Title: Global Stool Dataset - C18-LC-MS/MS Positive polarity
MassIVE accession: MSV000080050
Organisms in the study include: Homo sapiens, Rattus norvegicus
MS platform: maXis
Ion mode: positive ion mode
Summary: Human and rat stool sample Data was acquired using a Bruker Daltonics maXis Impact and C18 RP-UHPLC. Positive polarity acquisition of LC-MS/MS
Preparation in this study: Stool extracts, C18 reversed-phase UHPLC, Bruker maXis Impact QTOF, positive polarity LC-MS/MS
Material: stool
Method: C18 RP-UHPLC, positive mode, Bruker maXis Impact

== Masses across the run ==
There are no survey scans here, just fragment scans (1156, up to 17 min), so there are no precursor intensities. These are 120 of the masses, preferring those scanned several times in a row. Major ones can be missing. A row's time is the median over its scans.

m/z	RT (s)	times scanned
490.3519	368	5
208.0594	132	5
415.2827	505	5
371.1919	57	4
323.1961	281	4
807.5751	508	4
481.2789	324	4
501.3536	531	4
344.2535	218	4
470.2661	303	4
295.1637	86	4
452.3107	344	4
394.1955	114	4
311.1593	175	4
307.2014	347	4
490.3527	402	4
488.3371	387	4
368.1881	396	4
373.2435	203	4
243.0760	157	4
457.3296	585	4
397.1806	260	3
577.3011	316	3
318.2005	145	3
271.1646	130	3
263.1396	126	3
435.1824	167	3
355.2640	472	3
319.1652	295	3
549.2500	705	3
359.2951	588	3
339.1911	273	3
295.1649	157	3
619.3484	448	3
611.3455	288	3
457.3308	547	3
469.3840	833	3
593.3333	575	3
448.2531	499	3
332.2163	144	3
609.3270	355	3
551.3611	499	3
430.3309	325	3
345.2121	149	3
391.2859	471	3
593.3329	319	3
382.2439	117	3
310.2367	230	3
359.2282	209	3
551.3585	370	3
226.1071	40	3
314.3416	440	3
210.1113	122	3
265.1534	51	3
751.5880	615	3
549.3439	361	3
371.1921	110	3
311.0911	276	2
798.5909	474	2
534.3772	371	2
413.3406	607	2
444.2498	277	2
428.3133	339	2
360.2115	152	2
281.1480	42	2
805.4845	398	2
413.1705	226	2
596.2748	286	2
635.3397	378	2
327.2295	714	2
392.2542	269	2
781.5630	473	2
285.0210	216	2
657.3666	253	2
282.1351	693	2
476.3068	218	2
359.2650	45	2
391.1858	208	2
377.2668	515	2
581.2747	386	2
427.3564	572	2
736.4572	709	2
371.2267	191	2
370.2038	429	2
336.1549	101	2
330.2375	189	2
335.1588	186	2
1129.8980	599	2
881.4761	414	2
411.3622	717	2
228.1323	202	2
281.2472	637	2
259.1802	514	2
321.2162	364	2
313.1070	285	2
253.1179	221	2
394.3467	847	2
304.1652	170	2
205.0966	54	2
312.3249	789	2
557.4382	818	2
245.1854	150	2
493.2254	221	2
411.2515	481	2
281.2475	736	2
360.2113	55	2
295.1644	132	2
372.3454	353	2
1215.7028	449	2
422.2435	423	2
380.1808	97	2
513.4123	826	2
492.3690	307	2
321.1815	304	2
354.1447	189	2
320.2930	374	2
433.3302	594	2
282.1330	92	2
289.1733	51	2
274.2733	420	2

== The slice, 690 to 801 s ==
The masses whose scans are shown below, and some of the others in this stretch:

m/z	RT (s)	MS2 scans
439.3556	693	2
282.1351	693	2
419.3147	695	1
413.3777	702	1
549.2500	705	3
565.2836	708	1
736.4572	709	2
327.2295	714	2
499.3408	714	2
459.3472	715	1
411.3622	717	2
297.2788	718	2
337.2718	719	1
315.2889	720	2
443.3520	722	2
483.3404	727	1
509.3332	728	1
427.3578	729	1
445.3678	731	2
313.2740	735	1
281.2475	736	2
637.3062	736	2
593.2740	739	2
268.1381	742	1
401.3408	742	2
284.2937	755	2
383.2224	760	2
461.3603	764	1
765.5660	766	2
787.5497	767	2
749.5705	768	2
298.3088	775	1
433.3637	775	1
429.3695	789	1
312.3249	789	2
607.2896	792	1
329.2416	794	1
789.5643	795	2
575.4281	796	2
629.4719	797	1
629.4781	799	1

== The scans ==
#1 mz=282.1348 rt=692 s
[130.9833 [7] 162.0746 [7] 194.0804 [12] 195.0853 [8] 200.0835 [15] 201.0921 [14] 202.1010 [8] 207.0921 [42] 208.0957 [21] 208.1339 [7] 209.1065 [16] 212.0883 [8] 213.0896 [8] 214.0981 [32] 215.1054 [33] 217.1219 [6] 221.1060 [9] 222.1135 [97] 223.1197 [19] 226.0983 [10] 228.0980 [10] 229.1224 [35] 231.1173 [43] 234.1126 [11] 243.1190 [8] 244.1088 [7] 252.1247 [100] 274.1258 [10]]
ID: Precursor loses CH2O to 252.1247, C2H4O2 to 222.1135.

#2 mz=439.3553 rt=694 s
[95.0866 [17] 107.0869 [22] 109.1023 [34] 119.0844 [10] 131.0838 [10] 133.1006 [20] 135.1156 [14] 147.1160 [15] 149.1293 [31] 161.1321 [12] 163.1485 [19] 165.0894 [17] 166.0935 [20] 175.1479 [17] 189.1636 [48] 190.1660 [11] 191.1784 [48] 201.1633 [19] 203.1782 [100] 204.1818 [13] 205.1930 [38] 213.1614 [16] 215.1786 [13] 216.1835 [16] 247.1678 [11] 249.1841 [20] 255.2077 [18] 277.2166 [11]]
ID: Composition C30H47O2+; not identified further. Class: Prenol lipids.
Fragment ions: m/z 277.2166 C18H29O2+ loss of C12H18 | m/z 249.1841 C16H25O2+ loss of C14H22 | m/z 247.1678 C16H23O2+ loss of C14H24 | m/z 215.1786 C16H23+ | m/z 205.1930 C15H25+ | m/z 203.1782 C15H23+ | m/z 201.1633 C15H21+ | m/z 191.1784 C14H23+ | m/z 189.1636 C14H21+ | m/z 175.1479 C13H19+ | m/z 165.0894 C10H13O2+ | m/z 163.1485 C12H19+ | m/z 161.1321 C12H17+ | m/z 147.1160 C11H15+ | m/z 135.1156 C10H15+ | m/z 133.1006 C10H13+ | m/z 131.0838 C10H11+ | m/z 119.0844 C9H11+

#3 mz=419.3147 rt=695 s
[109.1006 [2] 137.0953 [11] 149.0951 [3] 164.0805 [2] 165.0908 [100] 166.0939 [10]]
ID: Likely formula C26H42O4 ([M+H]+, ion C26H43O4+).
Fragment ions: m/z 165.0908 C10H13O2+ | m/z 137.0953 C9H13O+
Possible structures for C26H42O4 [M+H]+ (probability): 11'-Carboxy-alpha-chromanol, Cc1c(C)c2c(c(C)c1O)CCC(C)(CCCC(C)CCCC(C)CCC(=O)O)O2: 0.50 | CCCCCCOCCCCCCC(=O)C1(C)CCc2c(C)c(O)c(C)c(C)c2O1: 0.03 | something else: 0.47

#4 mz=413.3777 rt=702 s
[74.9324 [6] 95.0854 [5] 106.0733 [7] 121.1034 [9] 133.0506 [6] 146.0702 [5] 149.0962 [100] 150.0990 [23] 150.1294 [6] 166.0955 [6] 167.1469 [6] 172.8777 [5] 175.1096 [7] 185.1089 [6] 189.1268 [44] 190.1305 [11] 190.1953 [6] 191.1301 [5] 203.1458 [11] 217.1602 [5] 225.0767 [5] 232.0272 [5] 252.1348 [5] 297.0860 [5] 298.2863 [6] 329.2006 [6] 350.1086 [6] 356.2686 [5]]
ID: Composition C29H49O+; not identified further.
Fragment ions: m/z 189.1268 C13H17O+ | m/z 149.0962 C10H13O+ | m/z 95.0854 C7H11+

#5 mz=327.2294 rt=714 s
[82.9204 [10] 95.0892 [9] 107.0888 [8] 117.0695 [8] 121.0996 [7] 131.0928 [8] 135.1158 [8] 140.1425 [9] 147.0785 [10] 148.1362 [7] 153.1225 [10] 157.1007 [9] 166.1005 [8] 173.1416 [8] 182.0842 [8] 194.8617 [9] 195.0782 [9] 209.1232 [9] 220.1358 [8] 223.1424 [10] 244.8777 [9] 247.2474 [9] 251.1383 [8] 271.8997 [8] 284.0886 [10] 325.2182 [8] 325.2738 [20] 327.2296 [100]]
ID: Ion formula probably C20H32NaO2+. This scan alone may not settle the call.

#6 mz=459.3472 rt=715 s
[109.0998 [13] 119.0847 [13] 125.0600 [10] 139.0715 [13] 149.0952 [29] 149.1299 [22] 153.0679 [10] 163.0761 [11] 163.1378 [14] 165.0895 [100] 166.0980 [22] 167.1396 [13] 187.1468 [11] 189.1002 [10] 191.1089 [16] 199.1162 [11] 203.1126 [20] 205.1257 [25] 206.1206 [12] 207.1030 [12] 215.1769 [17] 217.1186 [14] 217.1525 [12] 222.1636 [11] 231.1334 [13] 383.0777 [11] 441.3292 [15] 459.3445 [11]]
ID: Composition C29H47O4+; not identified further.

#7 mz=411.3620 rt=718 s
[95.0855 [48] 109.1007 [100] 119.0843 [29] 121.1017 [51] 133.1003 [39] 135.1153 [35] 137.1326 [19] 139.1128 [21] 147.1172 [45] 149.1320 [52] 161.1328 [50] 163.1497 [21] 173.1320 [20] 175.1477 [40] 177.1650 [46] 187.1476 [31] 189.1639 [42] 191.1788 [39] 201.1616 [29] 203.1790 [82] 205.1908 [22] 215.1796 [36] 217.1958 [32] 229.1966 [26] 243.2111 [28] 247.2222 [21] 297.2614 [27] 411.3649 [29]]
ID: Composition C29H47O+; not identified further.
Fragment ions: m/z 411.3649 C29H47O+ precursor | m/z 243.2111 C18H27+ loss of C11H20O | m/z 217.1958 C16H25+ loss of C13H22O | m/z 215.1796 C16H23+ loss of C13H24O | m/z 203.1790 C15H23+ | m/z 201.1616 C15H21+ | m/z 191.1788 C14H23+ | m/z 189.1639 C14H21+ | m/z 187.1476 C14H19+ | m/z 175.1477 C13H19+ | m/z 173.1320 C13H17+ | m/z 161.1328 C12H17+ | m/z 149.1320 C11H17+ | m/z 147.1172 C11H15+ | m/z 137.1326 C10H17+ | m/z 135.1153 C10H15+ | m/z 133.1003 C10H13+ | m/z 121.1017 C9H13+ | m/z 119.0843 C9H11+ | m/z 109.1007 C8H13+ | m/z 95.0855 C7H11+

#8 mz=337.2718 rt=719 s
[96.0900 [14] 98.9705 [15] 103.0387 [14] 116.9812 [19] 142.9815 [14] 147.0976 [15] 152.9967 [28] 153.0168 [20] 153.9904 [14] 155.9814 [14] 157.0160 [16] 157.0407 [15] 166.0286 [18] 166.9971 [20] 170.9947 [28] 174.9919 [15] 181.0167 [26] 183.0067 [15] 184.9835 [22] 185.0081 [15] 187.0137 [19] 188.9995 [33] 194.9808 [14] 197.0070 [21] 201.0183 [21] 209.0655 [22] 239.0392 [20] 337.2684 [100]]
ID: Composition C19H38NaO3+; not identified further. Another ion of the same compound would help confirm this. Some main peaks are unassigned, so the spectrum may be mixed.

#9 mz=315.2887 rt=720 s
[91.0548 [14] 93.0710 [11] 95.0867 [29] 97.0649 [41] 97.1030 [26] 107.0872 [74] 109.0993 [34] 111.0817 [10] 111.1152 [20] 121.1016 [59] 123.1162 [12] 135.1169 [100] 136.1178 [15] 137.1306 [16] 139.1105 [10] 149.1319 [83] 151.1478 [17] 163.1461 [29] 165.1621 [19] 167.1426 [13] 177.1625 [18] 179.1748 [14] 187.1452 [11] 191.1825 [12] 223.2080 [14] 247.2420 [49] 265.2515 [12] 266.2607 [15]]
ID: Likely formula C19H38O3 ([M+H]+, ion C19H39O3+). Class: Fatty Acyls.
Fragment ions: m/z 265.2515 C18H33O+ | m/z 247.2420 C18H31+ | m/z 167.1426 C11H19O+ | m/z 165.1621 C12H21+ | m/z 151.1478 C11H19+ | m/z 149.1319 C11H17+ | m/z 139.1105 C9H15O+ | m/z 135.1169 C10H15+ | m/z 123.1162 C9H15+ | m/z 121.1016 C9H13+ | m/z 97.0649 C6H9O+ | m/z 91.0548 C7H7+

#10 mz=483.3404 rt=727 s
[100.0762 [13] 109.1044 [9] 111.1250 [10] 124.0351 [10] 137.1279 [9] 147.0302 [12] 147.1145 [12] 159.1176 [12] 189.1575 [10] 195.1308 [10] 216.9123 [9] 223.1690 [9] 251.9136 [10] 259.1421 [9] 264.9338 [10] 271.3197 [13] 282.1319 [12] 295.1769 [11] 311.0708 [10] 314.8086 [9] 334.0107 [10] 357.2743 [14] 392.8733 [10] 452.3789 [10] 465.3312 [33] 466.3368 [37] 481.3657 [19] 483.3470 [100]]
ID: Precursor loses H2O to 465.3312. Small ions: 159.1176 C12H15+, 100.0762 C5H10NO+.

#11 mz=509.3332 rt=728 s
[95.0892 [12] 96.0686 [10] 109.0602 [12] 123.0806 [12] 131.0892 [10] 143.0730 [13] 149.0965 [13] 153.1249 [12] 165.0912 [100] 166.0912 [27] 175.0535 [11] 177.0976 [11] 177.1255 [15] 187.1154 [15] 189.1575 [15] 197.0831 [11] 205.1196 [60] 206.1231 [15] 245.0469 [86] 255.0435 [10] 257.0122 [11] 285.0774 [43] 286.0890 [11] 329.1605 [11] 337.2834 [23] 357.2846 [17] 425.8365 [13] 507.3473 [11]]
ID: Small ions: 149.0965 C10H13O+.

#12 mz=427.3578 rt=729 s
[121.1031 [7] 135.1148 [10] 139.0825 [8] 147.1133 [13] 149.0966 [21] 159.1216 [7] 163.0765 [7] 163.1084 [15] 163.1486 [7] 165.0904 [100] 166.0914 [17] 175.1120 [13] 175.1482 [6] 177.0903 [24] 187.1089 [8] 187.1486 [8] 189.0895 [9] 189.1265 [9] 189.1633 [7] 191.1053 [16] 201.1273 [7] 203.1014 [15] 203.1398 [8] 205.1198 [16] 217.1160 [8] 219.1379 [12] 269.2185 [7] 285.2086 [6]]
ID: Composition C29H47O2+; not identified further. Class: Prenol lipids.
Fragment ions: m/z 219.1379 C14H19O2+ | m/z 201.1273 C14H17O+ | m/z 191.1053 C12H15O2+ | m/z 189.1633 C14H21+ | m/z 189.1265 C13H17O+ | m/z 189.0895 C12H13O2+ | m/z 187.1486 C14H19+ | m/z 177.0903 C11H13O2+ | m/z 175.1482 C13H19+ | m/z 175.1120 C12H15O+ | m/z 165.0904 C10H13O2+ | m/z 163.1486 C12H19+ | m/z 149.0966 C10H13O+
Possible structures for C29H46O2 [M+H]+ (probability): CC(C)=CCCC(C)=CCCC(C)CCCC1(C)CCc2c(C)c(O)c(C)c(C)c2O1: 0.48 | something else: 0.52

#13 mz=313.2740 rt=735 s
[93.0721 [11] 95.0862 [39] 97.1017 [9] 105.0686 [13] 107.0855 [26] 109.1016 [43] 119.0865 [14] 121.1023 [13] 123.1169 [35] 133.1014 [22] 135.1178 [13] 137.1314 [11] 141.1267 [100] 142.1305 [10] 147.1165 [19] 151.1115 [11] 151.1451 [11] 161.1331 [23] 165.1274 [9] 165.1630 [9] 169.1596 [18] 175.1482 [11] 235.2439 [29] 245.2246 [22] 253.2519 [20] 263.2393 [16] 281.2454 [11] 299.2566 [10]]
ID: Likely formula C19H36O3 ([M+H]+, ion C19H37O3+). Class: Fatty Acyls.
Fragment ions: m/z 299.2566 C18H35O3+ loss of CH2 | m/z 281.2454 C18H33O2+ loss of CH4O | m/z 253.2519 C17H33O+ loss of C2H4O2 | m/z 245.2246 C18H29+ | m/z 165.1630 C12H21+ loss of C7H16O3 | m/z 165.1274 C11H17O+ | m/z 161.1331 C12H17+ | m/z 151.1115 C10H15O+ | m/z 147.1165 C11H15+ | m/z 141.1267 C9H17O+ loss of C10H20O2 | m/z 137.1314 C10H17+ loss of C9H20O3 | m/z 133.1014 C10H13+ | m/z 123.1169 C9H15+ loss of C10H22O3 | m/z 109.1016 C8H13+ | m/z 107.0855 C8H11+ | m/z 105.0686 C8H9+ | m/z 97.1017 C7H13+ | m/z 95.0862 C7H11+
Possible structures for C19H36O3 [M+H]+ (probability): Methyl 10-oxooctadecanoate, CCCCCCCCC(=O)CCCCCCCCC(=O)OC: 0.10 | something else: 0.90

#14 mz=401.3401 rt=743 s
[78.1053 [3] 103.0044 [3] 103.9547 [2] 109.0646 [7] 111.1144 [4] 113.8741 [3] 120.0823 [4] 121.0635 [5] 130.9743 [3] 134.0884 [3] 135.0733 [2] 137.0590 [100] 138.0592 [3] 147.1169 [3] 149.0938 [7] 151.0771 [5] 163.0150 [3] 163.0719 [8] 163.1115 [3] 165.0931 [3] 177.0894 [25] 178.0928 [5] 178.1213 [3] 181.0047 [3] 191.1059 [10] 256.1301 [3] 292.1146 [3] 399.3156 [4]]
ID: Composition C27H45O2+; not identified further.
Fragment ions: m/z 191.1059 C12H15O2+ | m/z 177.0894 C11H13O2+ | m/z 137.0590 C8H9O2+ | m/z 121.0635 C8H9O+ | m/z 109.0646 C7H9O+

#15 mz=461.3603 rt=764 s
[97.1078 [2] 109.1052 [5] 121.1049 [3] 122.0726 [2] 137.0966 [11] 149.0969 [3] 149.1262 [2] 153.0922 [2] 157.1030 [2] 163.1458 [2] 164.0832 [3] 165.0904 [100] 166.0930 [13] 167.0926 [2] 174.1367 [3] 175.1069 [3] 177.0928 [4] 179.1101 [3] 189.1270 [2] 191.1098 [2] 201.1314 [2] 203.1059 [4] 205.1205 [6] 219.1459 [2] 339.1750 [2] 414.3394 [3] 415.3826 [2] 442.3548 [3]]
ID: Composition C29H49O4+; not identified further. Class: Prenol lipids.
Fragment ions: m/z 205.1205 C13H17O2+ | m/z 165.0904 C10H13O2+ | m/z 137.0966 C9H13O+

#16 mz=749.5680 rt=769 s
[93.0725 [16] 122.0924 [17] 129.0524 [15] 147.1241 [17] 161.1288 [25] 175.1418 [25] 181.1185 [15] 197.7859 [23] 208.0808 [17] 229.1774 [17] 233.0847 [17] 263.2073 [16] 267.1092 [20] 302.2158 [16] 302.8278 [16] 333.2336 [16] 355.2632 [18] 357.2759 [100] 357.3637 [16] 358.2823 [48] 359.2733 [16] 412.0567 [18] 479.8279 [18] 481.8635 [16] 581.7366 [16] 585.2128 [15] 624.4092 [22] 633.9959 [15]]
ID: Ion formula probably C48H77O6+. This scan alone may not settle the call. Some main peaks are unassigned, so the spectrum may be mixed.

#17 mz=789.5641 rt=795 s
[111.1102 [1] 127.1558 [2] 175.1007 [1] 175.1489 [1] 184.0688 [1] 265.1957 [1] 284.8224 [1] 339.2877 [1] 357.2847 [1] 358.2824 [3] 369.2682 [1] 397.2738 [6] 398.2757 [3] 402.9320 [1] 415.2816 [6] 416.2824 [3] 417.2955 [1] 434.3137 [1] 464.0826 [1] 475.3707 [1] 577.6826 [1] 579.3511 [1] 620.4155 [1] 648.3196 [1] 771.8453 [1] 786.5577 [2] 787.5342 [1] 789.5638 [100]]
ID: [M+Na]+ of C48H78O7; a weak lead is CC(CCC(=O)O)C1CCC2C3C(O)CC4CC(OC(=O)CCC(C)C5CCC6C7CCC8CC(O)CCC8(C)C7CC(O)C56C)CCC4(C)C3CCC12C or something close to it.

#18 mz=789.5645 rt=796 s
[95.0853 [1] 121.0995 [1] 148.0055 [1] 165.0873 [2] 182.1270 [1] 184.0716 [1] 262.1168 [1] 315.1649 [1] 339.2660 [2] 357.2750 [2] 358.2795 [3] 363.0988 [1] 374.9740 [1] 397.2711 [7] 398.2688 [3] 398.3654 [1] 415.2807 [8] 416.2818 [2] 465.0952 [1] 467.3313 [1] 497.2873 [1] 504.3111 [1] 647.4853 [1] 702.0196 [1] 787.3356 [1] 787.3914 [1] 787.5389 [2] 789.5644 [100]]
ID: Ion formula probably C48H78NaO7+.
Fragment ions: m/z 789.5644 C48H78NaO7+ precursor | m/z 467.3313 C25H48NaO6+ | m/z 165.0873 C8H14NaO2+ | m/z 95.0853 C7H11+
Possible structures for C48H78O7 [M+Na]+ (probability): CC(CCC(=O)OC1CCC2(C)C(C1)CC(O)C1C2CCC2(C)C(C(C)CCC(=O)O)CCC12)C1CCC2C3C(O)CC4CC(O)CCC4(C)C3CCC12C: 0.13 | CC(CCC(=O)OC1CC2C(CCC3CC(O)CCC32C)C2CCC(C(C)CCC(=O)O)C12C)C1CCC2C3CCC4CC(O)CCC4(C)C3CC(O)C12C: 0.05 | CC(CCC(=O)O)C1CCC2C3C(O)CC4CC(OC(=O)CCC(C)C5CCC6C7CCC8CC(O)CCC8(C)C7CC(O)C56C)CCC4(C)C3CCC12C: 0.05 | something else: 0.77

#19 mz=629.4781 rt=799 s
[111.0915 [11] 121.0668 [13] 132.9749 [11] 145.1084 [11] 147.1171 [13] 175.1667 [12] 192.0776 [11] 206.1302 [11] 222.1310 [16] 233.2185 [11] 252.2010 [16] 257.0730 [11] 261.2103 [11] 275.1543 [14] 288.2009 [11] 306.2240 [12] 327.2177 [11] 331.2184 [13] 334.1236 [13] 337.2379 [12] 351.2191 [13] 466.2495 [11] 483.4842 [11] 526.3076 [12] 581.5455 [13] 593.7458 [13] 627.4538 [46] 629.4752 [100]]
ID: Small ions: 147.1171 C11H15+, 111.0915 C6H11N2+.

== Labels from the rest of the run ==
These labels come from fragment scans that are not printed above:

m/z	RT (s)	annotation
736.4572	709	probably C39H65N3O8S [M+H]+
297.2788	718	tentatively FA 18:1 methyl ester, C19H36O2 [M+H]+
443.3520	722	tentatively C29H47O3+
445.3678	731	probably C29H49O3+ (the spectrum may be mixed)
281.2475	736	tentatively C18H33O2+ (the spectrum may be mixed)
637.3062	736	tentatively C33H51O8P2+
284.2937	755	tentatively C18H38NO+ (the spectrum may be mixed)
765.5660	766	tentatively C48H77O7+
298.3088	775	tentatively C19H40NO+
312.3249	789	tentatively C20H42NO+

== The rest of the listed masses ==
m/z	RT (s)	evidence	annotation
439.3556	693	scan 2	C30H47O2+
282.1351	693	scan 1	unknown
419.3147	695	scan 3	probably C26H42O4 [M+H]+
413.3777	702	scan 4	C29H49O+
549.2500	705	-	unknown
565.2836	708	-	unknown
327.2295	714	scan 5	tentatively C20H32NaO2+
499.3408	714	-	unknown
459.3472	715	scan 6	probably C29H47O4+
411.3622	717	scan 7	C29H47O+
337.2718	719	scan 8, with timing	probably [M+Na]+ of the molecule that gives 315.2889 (C19H38O3)
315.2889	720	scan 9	probably C19H38O3 [M+H]+
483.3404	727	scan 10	unknown
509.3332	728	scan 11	unknown
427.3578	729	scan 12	C29H47O2+
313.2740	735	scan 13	probably C19H36O3 [M+H]+
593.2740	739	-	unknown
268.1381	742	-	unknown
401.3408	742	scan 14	C27H45O2+
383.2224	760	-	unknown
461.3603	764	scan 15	C29H49O4+
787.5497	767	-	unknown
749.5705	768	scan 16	tentatively C48H77O6+ (the spectrum may be mixed)
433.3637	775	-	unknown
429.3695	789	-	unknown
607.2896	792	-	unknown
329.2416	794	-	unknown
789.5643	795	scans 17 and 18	tentatively CC(CCC(=O)O)C1CCC2C3C(O)CC4CC(OC(=O)CCC(C)C5CCC6C7CCC8CC(O)CCC8(C)C7CC(O)C56C)CCC4(C)C3CCC12C or an isomer, C48H78O7 [M+Na]+
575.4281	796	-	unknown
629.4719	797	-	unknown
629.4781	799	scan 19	unknown

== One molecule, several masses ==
- At 720 s, 2 masses probably come from one molecule, C19H38O3: 315.2889 [M+H]+ and 337.2718 [M+Na]+.